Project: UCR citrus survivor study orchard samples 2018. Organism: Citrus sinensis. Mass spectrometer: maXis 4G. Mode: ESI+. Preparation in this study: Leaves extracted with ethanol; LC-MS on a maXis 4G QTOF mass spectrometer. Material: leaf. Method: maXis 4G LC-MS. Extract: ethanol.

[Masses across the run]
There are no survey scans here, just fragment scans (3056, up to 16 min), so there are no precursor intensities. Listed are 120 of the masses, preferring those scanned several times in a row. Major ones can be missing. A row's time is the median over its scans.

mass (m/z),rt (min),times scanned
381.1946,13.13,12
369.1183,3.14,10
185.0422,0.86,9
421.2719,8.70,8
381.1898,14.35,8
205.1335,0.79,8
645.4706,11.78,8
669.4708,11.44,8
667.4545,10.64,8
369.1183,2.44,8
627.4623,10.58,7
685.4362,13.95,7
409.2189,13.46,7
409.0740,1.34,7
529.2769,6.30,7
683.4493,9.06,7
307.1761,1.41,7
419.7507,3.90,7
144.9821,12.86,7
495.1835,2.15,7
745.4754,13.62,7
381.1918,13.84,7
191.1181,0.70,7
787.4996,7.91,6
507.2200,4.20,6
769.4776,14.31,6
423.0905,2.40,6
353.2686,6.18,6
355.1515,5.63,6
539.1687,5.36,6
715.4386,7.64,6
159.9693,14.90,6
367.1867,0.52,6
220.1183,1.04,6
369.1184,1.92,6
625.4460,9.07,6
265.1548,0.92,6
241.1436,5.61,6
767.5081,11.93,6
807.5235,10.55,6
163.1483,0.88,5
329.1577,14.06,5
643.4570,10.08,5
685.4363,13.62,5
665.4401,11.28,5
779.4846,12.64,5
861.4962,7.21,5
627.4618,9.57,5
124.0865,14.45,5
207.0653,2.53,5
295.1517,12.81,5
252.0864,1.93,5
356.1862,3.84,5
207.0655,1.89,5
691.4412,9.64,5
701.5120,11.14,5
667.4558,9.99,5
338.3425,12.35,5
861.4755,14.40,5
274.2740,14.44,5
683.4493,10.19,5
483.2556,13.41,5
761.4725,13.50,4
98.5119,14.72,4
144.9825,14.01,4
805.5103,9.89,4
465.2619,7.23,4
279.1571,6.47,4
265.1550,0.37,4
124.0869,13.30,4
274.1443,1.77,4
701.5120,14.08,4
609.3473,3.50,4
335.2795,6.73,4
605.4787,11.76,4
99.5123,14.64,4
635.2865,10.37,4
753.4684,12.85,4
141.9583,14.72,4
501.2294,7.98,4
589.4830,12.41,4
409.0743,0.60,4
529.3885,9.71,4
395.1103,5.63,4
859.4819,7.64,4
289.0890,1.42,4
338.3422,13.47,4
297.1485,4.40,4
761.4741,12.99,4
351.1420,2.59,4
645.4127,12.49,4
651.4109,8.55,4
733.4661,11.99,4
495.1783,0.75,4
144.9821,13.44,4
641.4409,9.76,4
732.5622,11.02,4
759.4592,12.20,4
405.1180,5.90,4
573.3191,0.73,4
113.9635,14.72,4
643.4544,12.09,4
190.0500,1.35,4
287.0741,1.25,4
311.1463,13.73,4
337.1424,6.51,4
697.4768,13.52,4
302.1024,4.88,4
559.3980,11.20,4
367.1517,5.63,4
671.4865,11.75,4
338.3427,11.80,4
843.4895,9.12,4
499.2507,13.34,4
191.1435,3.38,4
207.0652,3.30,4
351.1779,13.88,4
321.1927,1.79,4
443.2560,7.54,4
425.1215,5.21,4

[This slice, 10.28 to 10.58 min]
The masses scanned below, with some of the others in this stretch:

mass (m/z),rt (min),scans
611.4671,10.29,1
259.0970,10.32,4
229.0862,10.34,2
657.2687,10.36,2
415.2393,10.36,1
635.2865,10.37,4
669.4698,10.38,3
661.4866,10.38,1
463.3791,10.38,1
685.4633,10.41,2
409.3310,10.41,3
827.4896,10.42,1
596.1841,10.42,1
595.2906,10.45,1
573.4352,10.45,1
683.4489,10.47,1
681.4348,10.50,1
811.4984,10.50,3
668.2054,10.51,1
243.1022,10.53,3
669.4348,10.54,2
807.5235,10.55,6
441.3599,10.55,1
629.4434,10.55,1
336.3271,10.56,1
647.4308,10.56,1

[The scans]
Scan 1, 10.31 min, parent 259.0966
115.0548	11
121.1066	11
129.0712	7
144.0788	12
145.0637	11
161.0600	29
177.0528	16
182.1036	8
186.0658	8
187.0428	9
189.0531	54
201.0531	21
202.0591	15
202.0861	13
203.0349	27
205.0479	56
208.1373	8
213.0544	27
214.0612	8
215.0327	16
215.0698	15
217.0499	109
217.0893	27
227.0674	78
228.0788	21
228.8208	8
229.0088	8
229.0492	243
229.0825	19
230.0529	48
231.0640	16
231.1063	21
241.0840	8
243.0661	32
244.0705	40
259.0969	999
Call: C15H15O4+; most likely C15H14O4 as [M+H]+. No structure assigned. Likely class: Coumarins and derivatives.
Assigned peaks:
  259.0969: C15H15O4+ (precursor)
  243.0661: C14H11O4+ (CH4 lost)
  231.0640: C13H11O4+ (C2H4 lost)
  229.0492: C13H9O4+ (C2H6 lost)
  217.0499: C12H9O4+ (C3H6 lost)
  215.0698: C13H11O3+ (C2H4O lost)
  215.0327: C12H7O4+ (C3H8 lost)
  213.0544: C13H9O3+ (C2H6O lost)
  203.0349: C11H7O4+ (C4H8 lost)
  161.0600: C10H9O2+ (C5H6O2 lost)
  115.0548: C9H7+ (C6H8O4 lost)
Structure candidates for C15H14O4 [M+H]+, most likely first:
  Xanthoxyletin, COc1c2c(cc3oc(=O)ccc13)OC(C)(C)C=C2, p=0.24
  5-Methoxyseselin, COc1cc2c(c3oc(=O)ccc13)C=CC(C)(C)O2, p=0.07
  something else, p=0.69

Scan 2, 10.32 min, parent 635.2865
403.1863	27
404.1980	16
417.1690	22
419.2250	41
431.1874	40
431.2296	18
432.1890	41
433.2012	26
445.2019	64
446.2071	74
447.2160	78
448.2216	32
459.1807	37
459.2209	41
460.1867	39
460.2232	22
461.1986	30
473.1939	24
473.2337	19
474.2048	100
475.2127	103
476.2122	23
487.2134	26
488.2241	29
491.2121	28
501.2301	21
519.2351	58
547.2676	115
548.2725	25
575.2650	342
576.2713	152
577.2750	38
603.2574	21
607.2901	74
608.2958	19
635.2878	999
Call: C37H39N4O6+; most likely C37H38N4O6 as [M+H]+. No structure assigned. Likely class: Tetrapyrroles and derivatives.
Assigned peaks:
  635.2878: C37H39N4O6+ (precursor)
  607.2901: C36H39N4O5+ (CO lost)
  603.2574: C36H35N4O5+ (CH4O lost)
  575.2650: C35H35N4O4+ (C2H4O2 lost)
  519.2351: C29H33N3O6+•
  501.2301: C32H29N4O2+ (C5H10O4 lost)
  491.2121: C35H27N2O+
  473.2337: C31H29N4O+ (C6H10O5 lost)
  473.1939: C29H29O6+ (C8H10N4 lost)
  460.2232: C27H30N3O4+ (C10H9NO2 lost)
  460.1867: C26H26N3O5+ (C11H13NO lost)
  459.2209: C32H29NO2+•
  446.2071: C26H28N3O4+ (C11H11NO2 lost)
  432.1890: C34H24+•
  431.2296: C22H31N4O5+
  403.1863: C21H27N2O6+

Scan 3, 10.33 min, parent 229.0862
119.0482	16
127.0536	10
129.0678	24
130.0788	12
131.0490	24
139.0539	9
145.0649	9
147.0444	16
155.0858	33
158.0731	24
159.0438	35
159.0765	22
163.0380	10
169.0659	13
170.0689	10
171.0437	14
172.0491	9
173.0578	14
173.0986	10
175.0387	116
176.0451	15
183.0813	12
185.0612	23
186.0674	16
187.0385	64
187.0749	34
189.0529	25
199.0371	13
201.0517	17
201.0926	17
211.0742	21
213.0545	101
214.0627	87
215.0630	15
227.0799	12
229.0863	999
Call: Composition C14H13O3+; not identified further.
Assigned peaks:
  214.0627: C13H10O3+•
  213.0545: C13H9O3+ (CH4 lost)
  211.0742: C14H11O2+ (H2O lost)
  187.0749: C12H11O2+ (C2H2O lost)
  187.0385: C11H7O3+ (C3H6 lost)
  186.0674: C12H10O2+•
  183.0813: C13H11O+ (CH2O2 lost)
  175.0387: C10H7O3+ (C4H6 lost)
  171.0437: C11H7O2+ (C3H6O lost)
  163.0380: C9H7O3+ (C5H6 lost)
  159.0438: C10H7O2+ (C4H6O lost)
  158.0731: C11H10O+•
  155.0858: C12H11+ (C2H2O3 lost)
  147.0444: C9H7O2+ (C5H6O lost)
  145.0649: C10H9O+ (C4H4O2 lost)
  139.0539: C11H7+ (C3H6O3 lost)
  131.0490: C9H7O+ (C5H6O2 lost)
  127.0536: C10H7+ (C4H6O3 lost)
  119.0482: C8H7O+ (C6H6O2 lost)

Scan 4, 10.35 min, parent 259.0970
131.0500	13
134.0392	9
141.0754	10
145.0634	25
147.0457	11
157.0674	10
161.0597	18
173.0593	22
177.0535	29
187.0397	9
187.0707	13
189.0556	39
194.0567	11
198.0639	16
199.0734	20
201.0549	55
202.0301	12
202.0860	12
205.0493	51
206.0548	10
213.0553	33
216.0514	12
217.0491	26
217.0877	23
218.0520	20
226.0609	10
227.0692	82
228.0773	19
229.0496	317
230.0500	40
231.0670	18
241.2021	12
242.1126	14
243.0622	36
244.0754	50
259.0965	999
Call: C15H15O4+; most likely C15H14O4 as [M+H]+. No structure assigned. Likely class: Coumarins and derivatives.
Assigned peaks:
  259.0965: C15H15O4+ (precursor)
  229.0496: C13H9O4+ (C2H6 lost)
  227.0692: C14H11O3+ (CH4O lost)
  217.0491: C12H9O4+ (C3H6 lost)
  213.0553: C13H9O3+ (C2H6O lost)
  205.0493: C11H9O4+ (C4H6 lost)
  201.0549: C12H9O3+ (C3H6O lost)
  189.0556: C11H9O3+ (C4H6O lost)
  173.0593: C11H9O2+ (C4H6O2 lost)
  161.0597: C10H9O2+ (C5H6O2 lost)
Structure candidates for C15H14O4 [M+H]+, most likely first:
  Xanthoxyletin, COc1c2c(cc3oc(=O)ccc13)OC(C)(C)C=C2, p=0.24
  5-Methoxyseselin, COc1cc2c(c3oc(=O)ccc13)C=CC(C)(C)O2, p=0.07
  something else, p=0.69

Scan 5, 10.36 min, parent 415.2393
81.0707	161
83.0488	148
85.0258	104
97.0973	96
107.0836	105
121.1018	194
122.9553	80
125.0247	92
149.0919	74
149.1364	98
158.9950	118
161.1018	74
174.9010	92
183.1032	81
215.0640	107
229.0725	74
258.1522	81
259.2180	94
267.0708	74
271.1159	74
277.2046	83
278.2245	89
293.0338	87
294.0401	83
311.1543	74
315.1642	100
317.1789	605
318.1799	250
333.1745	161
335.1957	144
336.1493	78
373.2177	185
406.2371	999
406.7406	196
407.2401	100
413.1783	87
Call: By mass alone: 149.0919 C5H13N2O3+, 121.1018 C9H13+, 81.0707 C6H9+.

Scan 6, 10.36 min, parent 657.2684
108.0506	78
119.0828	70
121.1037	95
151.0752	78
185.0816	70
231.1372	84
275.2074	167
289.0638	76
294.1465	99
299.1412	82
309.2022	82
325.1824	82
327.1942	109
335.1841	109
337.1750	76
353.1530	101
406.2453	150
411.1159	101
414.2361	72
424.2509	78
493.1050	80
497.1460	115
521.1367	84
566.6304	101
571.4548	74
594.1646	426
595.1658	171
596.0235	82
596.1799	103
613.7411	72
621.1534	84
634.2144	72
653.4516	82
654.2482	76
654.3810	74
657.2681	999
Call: Comes out with scan 2, and the two masses fit one molecule, C37H38N4O6, as [M+H]+ there and [M+Na]+ here. So this ion is probably C37H38N4NaO6+.

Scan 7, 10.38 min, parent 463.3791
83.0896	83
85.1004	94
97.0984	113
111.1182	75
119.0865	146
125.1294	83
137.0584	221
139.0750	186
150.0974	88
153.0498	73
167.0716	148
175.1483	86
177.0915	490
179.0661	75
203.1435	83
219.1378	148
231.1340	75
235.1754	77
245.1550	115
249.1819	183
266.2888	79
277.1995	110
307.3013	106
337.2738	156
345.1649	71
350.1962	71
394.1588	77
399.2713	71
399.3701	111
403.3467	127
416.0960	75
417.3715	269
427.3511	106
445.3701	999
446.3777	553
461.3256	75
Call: Tentative composition C29H51O4+.
Assigned peaks:
  446.3777: C29H50O3+•
  445.3701: C29H49O3+ (H2O lost)
  417.3715: C28H49O2+ (CH2O2 lost)
  337.2738: C21H37O3+ (C8H14O lost)
  245.1550: C16H21O2+
  219.1378: C14H19O2+
  203.1435: C14H19O+
  177.0915: C11H13O2+
  175.1483: C13H19+
  139.0750: C8H11O2+
  85.1004: C6H13+
Structure candidates for C29H50O4 [M+H]+, most likely first:
  Alpha-Tocospiro A, CC(=O)C1(O)C(C)=C(C)C(=O)C12CCC(C)(CCCC(C)CCCC(C)CCCC(C)C)O2, p=0.31
  CC(=O)C12OC(C)(CCCC(C)CCCC(C)CCCC(C)C)CCC1(O)C(=O)C(C)=C2C, p=0.06
  something else, p=0.63

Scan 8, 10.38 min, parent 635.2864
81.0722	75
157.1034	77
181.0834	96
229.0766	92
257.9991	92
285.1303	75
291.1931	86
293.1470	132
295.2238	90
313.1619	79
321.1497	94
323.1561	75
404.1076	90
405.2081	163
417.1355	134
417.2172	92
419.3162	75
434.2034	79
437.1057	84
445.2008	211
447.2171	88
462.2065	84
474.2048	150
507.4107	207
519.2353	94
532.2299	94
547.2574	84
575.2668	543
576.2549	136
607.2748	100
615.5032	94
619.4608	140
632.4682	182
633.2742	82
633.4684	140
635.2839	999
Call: C37H39N4O6+; most likely C37H38N4O6 as [M+H]+. No structure assigned. Likely class: Tetrapyrroles and derivatives. A better scan would help confirm this.
Assigned peaks:
  635.2839: C37H39N4O6+ (precursor)
  575.2668: C35H35N4O4+ (C2H4O2 lost)
  532.2299: C29H32N4O6+•
  519.2353: C29H33N3O6+•
  462.2065: C31H28NO3+ (C6H11N3O3 lost)
  434.2034: C34H26+•
  417.2172: C26H29N2O3+
  323.1561: C23H19N2+
  321.1497: C21H21O3+
  313.1619: C14H23N3O5+•
  293.1470: C10H21N4O6+
  291.1931: C16H25N3O2+•
  285.1303: C12H19N3O5+•
  229.0766: C16H9N2+

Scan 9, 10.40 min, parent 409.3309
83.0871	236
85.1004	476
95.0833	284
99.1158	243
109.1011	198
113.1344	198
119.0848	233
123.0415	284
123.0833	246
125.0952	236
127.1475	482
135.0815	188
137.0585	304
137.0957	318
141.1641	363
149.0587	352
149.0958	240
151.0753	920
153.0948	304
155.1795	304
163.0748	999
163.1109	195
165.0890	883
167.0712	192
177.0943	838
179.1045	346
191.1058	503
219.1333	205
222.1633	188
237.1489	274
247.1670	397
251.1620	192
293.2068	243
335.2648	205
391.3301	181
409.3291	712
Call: Tentative composition C25H45O4+.

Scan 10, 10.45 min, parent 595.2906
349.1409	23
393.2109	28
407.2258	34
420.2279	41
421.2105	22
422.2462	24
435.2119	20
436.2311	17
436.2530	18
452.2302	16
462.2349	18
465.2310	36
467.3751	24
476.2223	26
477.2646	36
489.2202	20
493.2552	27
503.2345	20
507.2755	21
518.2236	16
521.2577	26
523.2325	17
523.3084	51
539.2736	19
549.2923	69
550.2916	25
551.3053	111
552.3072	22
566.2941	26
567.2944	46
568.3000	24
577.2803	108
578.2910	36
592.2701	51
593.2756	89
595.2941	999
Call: Tentative composition C35H39N4O5+. Likely class: Tetrapyrroles and derivatives.
Assigned peaks:
  595.2941: C35H39N4O5+ (precursor)
  578.2910: C35H38N4O4+•
  577.2803: C35H37N4O4+ (H2O lost)
  567.2944: C34H39N4O4+ (CO lost)
  550.2916: C34H38N4O3+•
  523.3084: C33H39N4O2+ (C2O3 lost)
  523.2325: C31H31N4O4+ (C4H8O lost)
  521.2577: C34H35NO4+•
  507.2755: C32H35N4O2+ (C3H4O3 lost)
  503.2345: C33H31N2O3+ (C2H8N2O2 lost)
  493.2552: C28H35N3O5+•
  476.2223: C32H30NO3+ (C3H9N3O2 lost)
  452.2302: C26H32N2O5+•
  436.2530: C30H32N2O+•
  421.2105: C25H29N2O4+ (C10H10N2O lost)
  420.2279: C25H30N3O3+ (C10H9NO2 lost)
  407.2258: C29H29NO+•
  393.2109: C19H29N4O5+
  349.1409: C20H19N3O3+•
Structure candidates for C35H38N4O5 [M+H]+, most likely first:
  C=Cc1c2[nH]c(c1C)C=C1NC(=C3c4[nH]c(c(C)c4C(=O)C3C(=O)O)C=c3[nH]c(c(C)c3CC)=C2)C(CCC(=O)OC)C1C, p=0.08
  CCC1=C(C=O)c2cc3nc(c(C)c4[nH]c(c5c6[nH]c(cc1n2)c(CC)c6C(O)=C5)C(CCC(=O)O)C4C)C(C)=C3C(C)O, p=0.04
  something else, p=0.88

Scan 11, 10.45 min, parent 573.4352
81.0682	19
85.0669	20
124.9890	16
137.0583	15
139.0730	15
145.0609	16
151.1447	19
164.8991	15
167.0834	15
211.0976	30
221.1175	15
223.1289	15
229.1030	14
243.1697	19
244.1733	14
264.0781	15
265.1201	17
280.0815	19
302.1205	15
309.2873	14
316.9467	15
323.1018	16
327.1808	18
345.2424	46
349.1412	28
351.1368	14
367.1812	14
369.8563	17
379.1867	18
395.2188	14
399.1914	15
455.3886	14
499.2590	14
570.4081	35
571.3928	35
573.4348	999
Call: Tentative composition C30H62NaO8+. Another ion of the same compound would help confirm this.

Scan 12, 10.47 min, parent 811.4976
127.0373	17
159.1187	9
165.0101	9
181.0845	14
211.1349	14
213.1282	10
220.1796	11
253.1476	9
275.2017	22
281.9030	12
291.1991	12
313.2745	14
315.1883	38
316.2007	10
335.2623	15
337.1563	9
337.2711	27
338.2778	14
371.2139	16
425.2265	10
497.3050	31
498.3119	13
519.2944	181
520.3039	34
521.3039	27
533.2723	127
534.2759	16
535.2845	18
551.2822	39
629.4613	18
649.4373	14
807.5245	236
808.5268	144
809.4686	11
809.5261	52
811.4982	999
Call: Tentative composition C45H72NaO11+.

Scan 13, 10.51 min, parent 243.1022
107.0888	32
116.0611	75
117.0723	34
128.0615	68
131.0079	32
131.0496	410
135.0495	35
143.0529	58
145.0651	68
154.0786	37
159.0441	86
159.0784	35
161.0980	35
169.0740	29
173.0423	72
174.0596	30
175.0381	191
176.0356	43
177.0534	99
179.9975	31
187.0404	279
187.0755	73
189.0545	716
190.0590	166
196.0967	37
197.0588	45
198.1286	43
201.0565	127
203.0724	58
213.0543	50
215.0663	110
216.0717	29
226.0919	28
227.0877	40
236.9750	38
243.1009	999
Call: Composition C15H15O3+; not identified further. Likely class: Coumarins and derivatives.
Assigned peaks:
  243.1009: C15H15O3+ (precursor)
  213.0543: C13H9O3+ (C2H6 lost)
  197.0588: C13H9O2+ (C2H6O lost)
  189.0545: C11H9O3+ (C4H6 lost)
  187.0755: C12H11O2+ (C3H4O lost)
  175.0381: C10H7O3+ (C5H8 lost)
  159.0441: C10H7O2+ (C5H8O lost)
  145.0651: C10H9O+ (C5H6O2 lost)
  131.0496: C9H7O+ (C6H8O2 lost)
  116.0611: C9H8+•

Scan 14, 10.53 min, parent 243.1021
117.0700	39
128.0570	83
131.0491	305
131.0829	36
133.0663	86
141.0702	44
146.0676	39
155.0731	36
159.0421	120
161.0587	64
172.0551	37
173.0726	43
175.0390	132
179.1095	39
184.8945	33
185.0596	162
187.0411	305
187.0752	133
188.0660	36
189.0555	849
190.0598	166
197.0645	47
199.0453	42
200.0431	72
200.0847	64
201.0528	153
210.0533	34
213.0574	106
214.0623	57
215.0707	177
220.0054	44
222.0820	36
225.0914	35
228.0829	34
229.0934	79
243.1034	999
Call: Losses from the precursor: C2H4 to 215.0707, C5H8 to 175.0390. By mass alone: 141.0702 C11H9+.

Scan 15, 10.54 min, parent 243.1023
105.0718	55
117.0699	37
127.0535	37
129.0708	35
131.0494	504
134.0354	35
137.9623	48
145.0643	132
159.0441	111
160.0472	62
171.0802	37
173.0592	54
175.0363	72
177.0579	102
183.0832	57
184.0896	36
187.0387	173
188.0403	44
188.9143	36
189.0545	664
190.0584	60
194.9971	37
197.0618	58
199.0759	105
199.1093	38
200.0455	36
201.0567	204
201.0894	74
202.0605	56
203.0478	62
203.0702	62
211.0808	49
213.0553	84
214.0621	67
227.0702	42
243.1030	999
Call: Composition C15H15O3+; not identified further. Likely class: Coumarins and derivatives.
Assigned peaks:
  243.1030: C15H15O3+ (precursor)
  227.0702: C14H11O3+ (CH4 lost)
  214.0621: C13H10O3+•
  213.0553: C13H9O3+ (C2H6 lost)
  203.0702: C12H11O3+ (C3H4 lost)
  199.0759: C13H11O2+ (C2H4O lost)
  189.0545: C11H9O3+ (C4H6 lost)
  187.0387: C11H7O3+ (C4H8 lost)
  173.0592: C11H9O2+ (C4H6O lost)
  171.0802: C12H11O+ (C3H4O2 lost)
  159.0441: C10H7O2+ (C5H8O lost)
  145.0643: C10H9O+ (C5H6O2 lost)
  131.0494: C9H7O+ (C6H8O2 lost)
  129.0708: C10H9+ (C5H6O3 lost)
  127.0535: C10H7+ (C5H8O3 lost)
  117.0699: C9H9+ (C6H6O3 lost)

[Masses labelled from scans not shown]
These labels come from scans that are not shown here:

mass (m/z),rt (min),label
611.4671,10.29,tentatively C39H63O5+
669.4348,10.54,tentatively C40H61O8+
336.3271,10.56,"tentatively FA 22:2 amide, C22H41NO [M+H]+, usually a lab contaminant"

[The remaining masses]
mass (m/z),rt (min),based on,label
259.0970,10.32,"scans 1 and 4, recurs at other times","probably C15H14O4 [M+H]+ (perhaps background, or a peak's tail)"
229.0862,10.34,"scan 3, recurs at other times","C14H13O3+ (perhaps background, or a peak's tail)"
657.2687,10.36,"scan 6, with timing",probably [M+Na]+ of the molecule that gives 635.2865 (C37H38N4O6)
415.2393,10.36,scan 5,unlabelled
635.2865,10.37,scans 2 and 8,probably C37H38N4O6 [M+H]+
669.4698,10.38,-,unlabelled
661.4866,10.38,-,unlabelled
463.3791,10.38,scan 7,tentatively C29H51O4+
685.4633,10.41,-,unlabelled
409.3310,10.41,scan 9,tentatively C25H45O4+
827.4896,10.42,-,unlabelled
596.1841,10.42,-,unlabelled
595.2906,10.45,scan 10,tentatively C35H39N4O5+
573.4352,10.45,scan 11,tentatively C30H62NaO8+
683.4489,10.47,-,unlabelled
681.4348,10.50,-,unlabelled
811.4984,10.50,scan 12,tentatively C45H72NaO11+
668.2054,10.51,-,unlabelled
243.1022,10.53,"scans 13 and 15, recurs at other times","C15H15O3+ (perhaps background, or a peak's tail)"
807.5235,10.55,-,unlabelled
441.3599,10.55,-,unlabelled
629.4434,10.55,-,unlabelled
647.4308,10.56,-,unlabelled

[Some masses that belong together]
- At 10.37 min, 2 masses probably come from one molecule, C37H38N4O6: 635.2865 [M+H]+ and 657.2687 [M+Na]+.